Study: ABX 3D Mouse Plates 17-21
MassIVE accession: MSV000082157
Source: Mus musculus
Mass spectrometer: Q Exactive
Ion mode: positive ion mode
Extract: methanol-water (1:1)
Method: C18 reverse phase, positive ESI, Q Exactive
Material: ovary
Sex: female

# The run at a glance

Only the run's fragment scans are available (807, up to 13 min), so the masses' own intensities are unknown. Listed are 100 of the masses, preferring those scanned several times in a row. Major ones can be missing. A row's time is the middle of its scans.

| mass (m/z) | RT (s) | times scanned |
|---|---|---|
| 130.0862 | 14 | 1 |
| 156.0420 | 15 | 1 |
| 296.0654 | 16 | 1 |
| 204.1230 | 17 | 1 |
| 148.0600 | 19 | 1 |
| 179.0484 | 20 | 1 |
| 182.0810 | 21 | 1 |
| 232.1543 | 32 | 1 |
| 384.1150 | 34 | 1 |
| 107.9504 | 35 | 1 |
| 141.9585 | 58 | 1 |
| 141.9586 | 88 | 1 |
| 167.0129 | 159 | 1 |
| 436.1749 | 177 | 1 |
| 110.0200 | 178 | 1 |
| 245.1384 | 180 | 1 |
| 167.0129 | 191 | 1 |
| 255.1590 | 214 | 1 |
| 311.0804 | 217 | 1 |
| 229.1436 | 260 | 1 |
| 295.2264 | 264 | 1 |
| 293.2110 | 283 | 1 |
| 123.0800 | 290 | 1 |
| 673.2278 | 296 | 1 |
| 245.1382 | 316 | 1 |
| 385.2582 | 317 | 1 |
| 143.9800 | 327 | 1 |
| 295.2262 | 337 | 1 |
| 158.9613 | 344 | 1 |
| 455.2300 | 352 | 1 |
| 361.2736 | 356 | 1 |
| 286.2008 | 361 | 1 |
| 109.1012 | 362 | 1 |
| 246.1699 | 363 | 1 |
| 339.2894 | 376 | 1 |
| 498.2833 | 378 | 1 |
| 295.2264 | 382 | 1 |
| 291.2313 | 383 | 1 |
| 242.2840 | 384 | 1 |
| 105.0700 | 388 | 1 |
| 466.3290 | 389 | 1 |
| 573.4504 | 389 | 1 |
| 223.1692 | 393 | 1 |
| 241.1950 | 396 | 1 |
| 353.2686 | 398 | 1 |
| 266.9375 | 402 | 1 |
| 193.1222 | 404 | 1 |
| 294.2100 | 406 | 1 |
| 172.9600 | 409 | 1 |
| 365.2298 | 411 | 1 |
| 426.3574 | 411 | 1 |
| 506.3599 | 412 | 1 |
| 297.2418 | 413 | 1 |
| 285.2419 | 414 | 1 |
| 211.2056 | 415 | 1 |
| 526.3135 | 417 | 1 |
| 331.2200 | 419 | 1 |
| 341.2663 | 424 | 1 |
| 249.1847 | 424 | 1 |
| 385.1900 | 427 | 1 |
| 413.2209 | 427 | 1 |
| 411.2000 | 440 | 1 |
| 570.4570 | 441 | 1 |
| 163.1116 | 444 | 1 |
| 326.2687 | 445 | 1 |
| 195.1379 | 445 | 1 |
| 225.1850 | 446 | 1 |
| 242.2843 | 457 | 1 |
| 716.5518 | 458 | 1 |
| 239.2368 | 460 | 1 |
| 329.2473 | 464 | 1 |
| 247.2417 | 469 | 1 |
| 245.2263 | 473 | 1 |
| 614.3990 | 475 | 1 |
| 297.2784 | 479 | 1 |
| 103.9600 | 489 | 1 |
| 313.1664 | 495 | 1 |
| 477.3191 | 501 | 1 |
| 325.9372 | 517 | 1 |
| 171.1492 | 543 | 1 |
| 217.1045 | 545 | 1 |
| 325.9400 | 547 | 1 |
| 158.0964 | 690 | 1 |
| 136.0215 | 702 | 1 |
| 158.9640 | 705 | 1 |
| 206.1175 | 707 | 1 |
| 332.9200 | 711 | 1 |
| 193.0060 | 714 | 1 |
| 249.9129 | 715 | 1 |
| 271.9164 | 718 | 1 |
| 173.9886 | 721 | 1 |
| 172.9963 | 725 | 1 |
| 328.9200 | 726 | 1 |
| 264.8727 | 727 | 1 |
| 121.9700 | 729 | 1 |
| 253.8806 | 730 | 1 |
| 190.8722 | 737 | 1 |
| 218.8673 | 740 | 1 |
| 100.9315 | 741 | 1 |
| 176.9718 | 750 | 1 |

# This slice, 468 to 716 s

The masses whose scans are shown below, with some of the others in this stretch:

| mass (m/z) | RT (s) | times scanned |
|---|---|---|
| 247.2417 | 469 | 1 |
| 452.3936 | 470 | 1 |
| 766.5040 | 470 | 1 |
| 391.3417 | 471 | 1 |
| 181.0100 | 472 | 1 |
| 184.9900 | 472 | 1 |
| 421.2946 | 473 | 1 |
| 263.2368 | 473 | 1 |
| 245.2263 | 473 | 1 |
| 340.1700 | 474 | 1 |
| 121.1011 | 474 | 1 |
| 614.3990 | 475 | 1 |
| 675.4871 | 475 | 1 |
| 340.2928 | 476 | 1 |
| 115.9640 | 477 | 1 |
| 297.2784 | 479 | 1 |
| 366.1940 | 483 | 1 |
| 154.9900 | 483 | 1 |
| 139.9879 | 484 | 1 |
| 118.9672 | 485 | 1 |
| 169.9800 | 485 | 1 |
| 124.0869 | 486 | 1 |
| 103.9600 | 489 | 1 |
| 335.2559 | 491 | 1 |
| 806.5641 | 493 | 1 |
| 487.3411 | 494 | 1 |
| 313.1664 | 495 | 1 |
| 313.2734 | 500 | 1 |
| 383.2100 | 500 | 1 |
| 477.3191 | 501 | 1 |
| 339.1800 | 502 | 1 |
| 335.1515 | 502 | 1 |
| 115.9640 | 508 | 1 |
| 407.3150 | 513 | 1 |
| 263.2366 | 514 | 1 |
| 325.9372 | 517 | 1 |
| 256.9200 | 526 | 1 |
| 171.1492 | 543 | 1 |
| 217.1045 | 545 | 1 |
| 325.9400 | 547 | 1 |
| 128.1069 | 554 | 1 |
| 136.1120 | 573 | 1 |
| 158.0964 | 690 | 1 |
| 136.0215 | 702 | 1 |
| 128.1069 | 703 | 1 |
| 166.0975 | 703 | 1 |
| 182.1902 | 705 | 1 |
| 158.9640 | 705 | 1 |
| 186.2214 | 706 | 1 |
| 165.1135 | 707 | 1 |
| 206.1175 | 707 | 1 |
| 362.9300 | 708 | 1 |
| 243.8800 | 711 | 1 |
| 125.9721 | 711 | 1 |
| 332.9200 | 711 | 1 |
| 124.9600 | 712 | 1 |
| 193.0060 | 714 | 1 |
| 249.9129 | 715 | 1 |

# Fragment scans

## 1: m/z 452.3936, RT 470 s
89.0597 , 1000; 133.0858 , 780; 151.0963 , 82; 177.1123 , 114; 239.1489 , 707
[M+NH4]+ of C24H50O6; probably CCCCCCCCCCCCCCOCCOCCOCCOCCOCCO or a near isomer. Likely class: Organooxygen compounds.
Peaks:
239.1489: C10H23O6+
151.0963: C6H15O4+

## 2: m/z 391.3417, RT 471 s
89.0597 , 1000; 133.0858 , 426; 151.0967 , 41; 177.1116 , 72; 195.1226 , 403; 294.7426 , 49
[M+H]+ of C22H46O5; probably 2-[2-[2-(2-tetradecoxyethoxy)ethoxy]ethoxy]ethanol, CCCCCCCCCCCCCCOCCOCCOCCOCCO or a near isomer. Likely class: Organooxygen compounds.
Peaks:
195.1226: C8H19O5+
151.0967: C6H15O4+

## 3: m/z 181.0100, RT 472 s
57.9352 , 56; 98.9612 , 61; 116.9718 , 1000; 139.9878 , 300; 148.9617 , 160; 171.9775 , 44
Reads as inorganic or metal-containing ion.

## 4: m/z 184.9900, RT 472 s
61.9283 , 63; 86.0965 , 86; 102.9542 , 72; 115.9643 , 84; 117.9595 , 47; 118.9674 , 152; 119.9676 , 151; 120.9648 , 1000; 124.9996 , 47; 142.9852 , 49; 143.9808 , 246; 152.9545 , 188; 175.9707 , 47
Reads as inorganic or metal-containing ion.

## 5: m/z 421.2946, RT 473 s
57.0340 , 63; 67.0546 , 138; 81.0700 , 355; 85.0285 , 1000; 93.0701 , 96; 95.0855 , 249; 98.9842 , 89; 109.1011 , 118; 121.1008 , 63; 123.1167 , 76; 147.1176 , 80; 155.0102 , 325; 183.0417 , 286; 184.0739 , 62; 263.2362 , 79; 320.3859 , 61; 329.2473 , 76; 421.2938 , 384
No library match. No formula scored well. Low-mass fragments fit 123.1167 C9H15+, 121.1008 C9H13+, 109.1011 C8H13+, 95.0855 C7H11+, 93.0701 C7H9+, 85.0285 C4H5O2+, 81.0700 C6H9+, 67.0546 C5H7+, 57.0340 C3H5O+.

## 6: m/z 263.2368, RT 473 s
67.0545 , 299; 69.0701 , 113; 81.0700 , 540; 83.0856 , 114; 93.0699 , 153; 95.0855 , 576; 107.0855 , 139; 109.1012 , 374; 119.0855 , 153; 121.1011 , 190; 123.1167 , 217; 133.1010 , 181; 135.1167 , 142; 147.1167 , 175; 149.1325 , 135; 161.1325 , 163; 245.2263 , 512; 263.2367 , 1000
Composition C18H31O+; not identified further. Likely class: Fatty Acyls.
Peaks:
263.2367: C18H31O+ precursor
245.2263: C18H29+
161.1325: C12H17+
149.1325: C11H17+
147.1167: C11H15+
135.1167: C10H15+
133.1010: C10H13+
123.1167: C9H15+
121.1011: C9H13+
119.0855: C9H11+
109.1012: C8H13+
107.0855: C8H11+
95.0855: C7H11+
93.0699: C7H9+
83.0856: C6H11+
81.0700: C6H9+
69.0701: C5H9+
67.0545: C5H7+

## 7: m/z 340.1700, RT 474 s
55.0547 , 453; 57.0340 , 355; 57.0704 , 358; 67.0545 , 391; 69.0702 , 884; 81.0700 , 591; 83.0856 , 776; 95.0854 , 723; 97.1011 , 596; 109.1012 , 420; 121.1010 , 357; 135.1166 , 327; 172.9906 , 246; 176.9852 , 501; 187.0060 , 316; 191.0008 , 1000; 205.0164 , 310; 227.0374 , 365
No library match. No formula scored well. Low-mass fragments fit 135.1166 C10H15+, 121.1010 C9H13+, 109.1012 C8H13+, 97.1011 C7H13+, 95.0854 C7H11+, 83.0856 C6H11+, 81.0700 C6H9+, 69.0702 C5H9+, 67.0545 C5H7+, 57.0704 C4H9+, 57.0340 C3H5O+, 55.0547 C4H7+.

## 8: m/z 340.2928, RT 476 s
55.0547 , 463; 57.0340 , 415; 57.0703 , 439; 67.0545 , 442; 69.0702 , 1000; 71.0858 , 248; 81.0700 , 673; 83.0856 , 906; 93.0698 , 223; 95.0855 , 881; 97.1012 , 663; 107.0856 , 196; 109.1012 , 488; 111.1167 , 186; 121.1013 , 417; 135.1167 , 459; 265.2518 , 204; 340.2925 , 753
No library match. No formula scored well. Low-mass fragments fit 135.1167 C10H15+, 121.1013 C9H13+, 111.1167 C8H15+, 109.1012 C8H13+, 107.0856 C8H11+, 97.1012 C7H13+, 95.0855 C7H11+, 93.0698 C7H9+, 83.0856 C6H11+, 81.0700 C6H9+, 71.0858 C5H11+, 69.0702 C5H9+, 67.0545 C5H7+, 57.0703 C4H9+, 57.0340 C3H5O+, 55.0547 C4H7+.

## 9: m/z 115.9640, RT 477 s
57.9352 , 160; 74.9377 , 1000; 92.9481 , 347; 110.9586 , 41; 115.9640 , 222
Reads as inorganic or metal-containing ion.

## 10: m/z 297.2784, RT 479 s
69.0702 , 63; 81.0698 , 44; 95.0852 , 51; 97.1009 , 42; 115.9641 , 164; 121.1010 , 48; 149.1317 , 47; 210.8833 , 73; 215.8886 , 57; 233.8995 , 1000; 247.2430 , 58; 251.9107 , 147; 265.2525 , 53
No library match. No formula scored well. Low-mass fragments fit 95.0852 C7H11+, 69.0702 C5H9+.

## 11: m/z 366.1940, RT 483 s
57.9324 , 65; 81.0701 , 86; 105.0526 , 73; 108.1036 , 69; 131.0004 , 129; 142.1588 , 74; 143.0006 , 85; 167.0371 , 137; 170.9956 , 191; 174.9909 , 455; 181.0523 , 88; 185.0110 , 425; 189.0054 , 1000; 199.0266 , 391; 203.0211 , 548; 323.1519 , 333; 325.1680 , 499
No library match. No formula scored well. Low-mass fragments fit 142.1588 C9H20N+, 81.0701 C6H9+.

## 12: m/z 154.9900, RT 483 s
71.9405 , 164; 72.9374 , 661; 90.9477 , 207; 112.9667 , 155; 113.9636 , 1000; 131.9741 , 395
Reads as inorganic or metal-containing ion.

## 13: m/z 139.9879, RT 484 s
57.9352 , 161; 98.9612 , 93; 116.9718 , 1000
Reads as inorganic or metal-containing ion.

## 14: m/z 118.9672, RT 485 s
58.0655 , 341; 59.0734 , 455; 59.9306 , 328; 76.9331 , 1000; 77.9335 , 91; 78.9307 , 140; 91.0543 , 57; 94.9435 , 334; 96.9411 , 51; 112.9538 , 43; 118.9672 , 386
Reads as inorganic or metal-containing ion.

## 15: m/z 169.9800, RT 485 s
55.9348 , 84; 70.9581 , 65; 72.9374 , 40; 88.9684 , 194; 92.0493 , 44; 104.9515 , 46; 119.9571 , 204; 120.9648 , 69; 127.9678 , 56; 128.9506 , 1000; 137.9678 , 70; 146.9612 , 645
Reads as inorganic or metal-containing ion.

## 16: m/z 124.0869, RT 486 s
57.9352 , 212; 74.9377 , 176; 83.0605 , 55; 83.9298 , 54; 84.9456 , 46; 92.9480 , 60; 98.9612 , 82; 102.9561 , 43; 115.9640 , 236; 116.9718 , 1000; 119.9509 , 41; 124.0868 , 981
Reads as inorganic or metal-containing ion.

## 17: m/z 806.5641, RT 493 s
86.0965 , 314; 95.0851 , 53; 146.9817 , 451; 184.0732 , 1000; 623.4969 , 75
Best ion formula, uncertain: C44H82NNaO8P+. Likely class: Glycerophospholipids.
Peaks:
146.9817: C2H5NaO4P+
95.0851: C7H11+
86.0965: C5H12N+

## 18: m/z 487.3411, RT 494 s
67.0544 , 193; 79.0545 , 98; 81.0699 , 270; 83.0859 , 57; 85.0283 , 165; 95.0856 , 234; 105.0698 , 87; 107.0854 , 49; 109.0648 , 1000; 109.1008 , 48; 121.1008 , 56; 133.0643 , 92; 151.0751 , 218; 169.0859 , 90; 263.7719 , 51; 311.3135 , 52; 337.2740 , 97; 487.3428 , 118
Best ion formula, uncertain: C30H47O5+.
Peaks:
487.3428: C30H47O5+ precursor
337.2740: C21H37O3+
169.0859: C9H13O3+
151.0751: C9H11O2+
133.0643: C9H9O+
121.1008: C9H13+
109.1008: C8H13+
109.0648: C7H9O+
107.0854: C8H11+
105.0698: C8H9+
95.0856: C7H11+
85.0283: C4H5O2+
83.0859: C6H11+
81.0699: C6H9+
79.0545: C6H7+
67.0544: C5H7+

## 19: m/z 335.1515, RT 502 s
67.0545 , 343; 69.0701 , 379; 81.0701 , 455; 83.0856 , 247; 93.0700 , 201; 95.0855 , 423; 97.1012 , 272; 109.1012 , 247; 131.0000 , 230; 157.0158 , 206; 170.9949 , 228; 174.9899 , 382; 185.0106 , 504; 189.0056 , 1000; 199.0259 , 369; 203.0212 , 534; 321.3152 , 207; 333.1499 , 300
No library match. No formula scored well. Low-mass fragments fit 109.1012 C8H13+, 97.1012 C7H13+, 95.0855 C7H11+, 93.0700 C7H9+, 83.0856 C6H11+, 81.0701 C6H9+, 69.0701 C5H9+, 67.0545 C5H7+.

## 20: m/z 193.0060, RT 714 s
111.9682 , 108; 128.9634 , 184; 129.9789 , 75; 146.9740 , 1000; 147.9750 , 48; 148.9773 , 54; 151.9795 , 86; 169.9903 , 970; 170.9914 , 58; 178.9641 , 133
Reads as inorganic or metal-containing ion.

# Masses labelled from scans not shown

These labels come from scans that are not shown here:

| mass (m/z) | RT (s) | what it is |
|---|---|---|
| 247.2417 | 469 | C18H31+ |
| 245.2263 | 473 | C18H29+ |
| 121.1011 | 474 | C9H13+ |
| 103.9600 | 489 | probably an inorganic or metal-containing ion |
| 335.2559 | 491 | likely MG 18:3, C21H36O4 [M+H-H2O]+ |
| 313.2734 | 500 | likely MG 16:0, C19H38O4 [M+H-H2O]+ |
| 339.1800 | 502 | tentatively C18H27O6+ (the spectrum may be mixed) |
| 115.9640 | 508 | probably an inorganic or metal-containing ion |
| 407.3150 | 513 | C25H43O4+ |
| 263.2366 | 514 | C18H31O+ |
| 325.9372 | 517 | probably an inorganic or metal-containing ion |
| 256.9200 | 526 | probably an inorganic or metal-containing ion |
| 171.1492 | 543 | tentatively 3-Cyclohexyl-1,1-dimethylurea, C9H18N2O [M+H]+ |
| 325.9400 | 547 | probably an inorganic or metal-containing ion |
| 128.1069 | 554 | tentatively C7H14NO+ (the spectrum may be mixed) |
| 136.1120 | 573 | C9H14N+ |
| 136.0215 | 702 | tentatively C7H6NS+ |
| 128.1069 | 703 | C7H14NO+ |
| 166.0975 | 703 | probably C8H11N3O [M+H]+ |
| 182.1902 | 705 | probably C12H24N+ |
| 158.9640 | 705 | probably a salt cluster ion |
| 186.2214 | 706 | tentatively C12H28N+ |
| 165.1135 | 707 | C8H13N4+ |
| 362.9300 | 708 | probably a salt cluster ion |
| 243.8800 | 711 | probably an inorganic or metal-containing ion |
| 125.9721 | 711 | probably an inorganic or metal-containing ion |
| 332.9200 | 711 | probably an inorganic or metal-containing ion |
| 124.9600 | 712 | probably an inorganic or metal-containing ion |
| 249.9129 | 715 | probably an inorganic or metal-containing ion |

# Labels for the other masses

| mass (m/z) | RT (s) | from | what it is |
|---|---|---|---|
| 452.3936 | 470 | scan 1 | likely CCCCCCCCCCCCCCOCCOCCOCCOCCOCCO or an isomer, C24H50O6 [M+NH4]+, usually a lab contaminant |
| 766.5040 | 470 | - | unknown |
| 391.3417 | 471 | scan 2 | likely 2-[2-[2-(2-tetradecoxyethoxy)ethoxy]ethoxy]ethanol or an isomer, C22H46O5 [M+H]+, usually a lab contaminant |
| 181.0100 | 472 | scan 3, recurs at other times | probably an inorganic or metal-containing ion (perhaps background, or a peak's tail) |
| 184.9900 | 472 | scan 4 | probably an inorganic or metal-containing ion |
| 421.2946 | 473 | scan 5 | unknown |
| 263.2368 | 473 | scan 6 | C18H31O+ |
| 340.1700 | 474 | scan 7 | unknown |
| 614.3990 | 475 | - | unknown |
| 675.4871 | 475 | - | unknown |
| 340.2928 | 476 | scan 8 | unknown |
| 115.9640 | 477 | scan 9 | probably an inorganic or metal-containing ion |
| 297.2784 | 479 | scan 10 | unknown |
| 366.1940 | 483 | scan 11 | unknown |
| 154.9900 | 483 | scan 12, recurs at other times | probably an inorganic or metal-containing ion (perhaps background, or a peak's tail) |
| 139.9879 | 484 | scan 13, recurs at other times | probably an inorganic or metal-containing ion (perhaps background, or a peak's tail) |
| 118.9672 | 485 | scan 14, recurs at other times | probably an inorganic or metal-containing ion (perhaps background, or a peak's tail) |
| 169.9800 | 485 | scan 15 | probably an inorganic or metal-containing ion |
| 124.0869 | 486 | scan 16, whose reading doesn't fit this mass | unknown |
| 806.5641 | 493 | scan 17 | tentatively C44H82NNaO8P+ |
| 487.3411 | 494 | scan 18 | tentatively C30H47O5+ |
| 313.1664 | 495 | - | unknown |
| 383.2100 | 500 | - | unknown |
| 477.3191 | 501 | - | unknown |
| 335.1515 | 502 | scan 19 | unknown |
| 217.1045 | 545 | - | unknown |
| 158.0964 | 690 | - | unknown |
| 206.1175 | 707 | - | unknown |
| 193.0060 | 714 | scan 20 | probably an inorganic or metal-containing ion |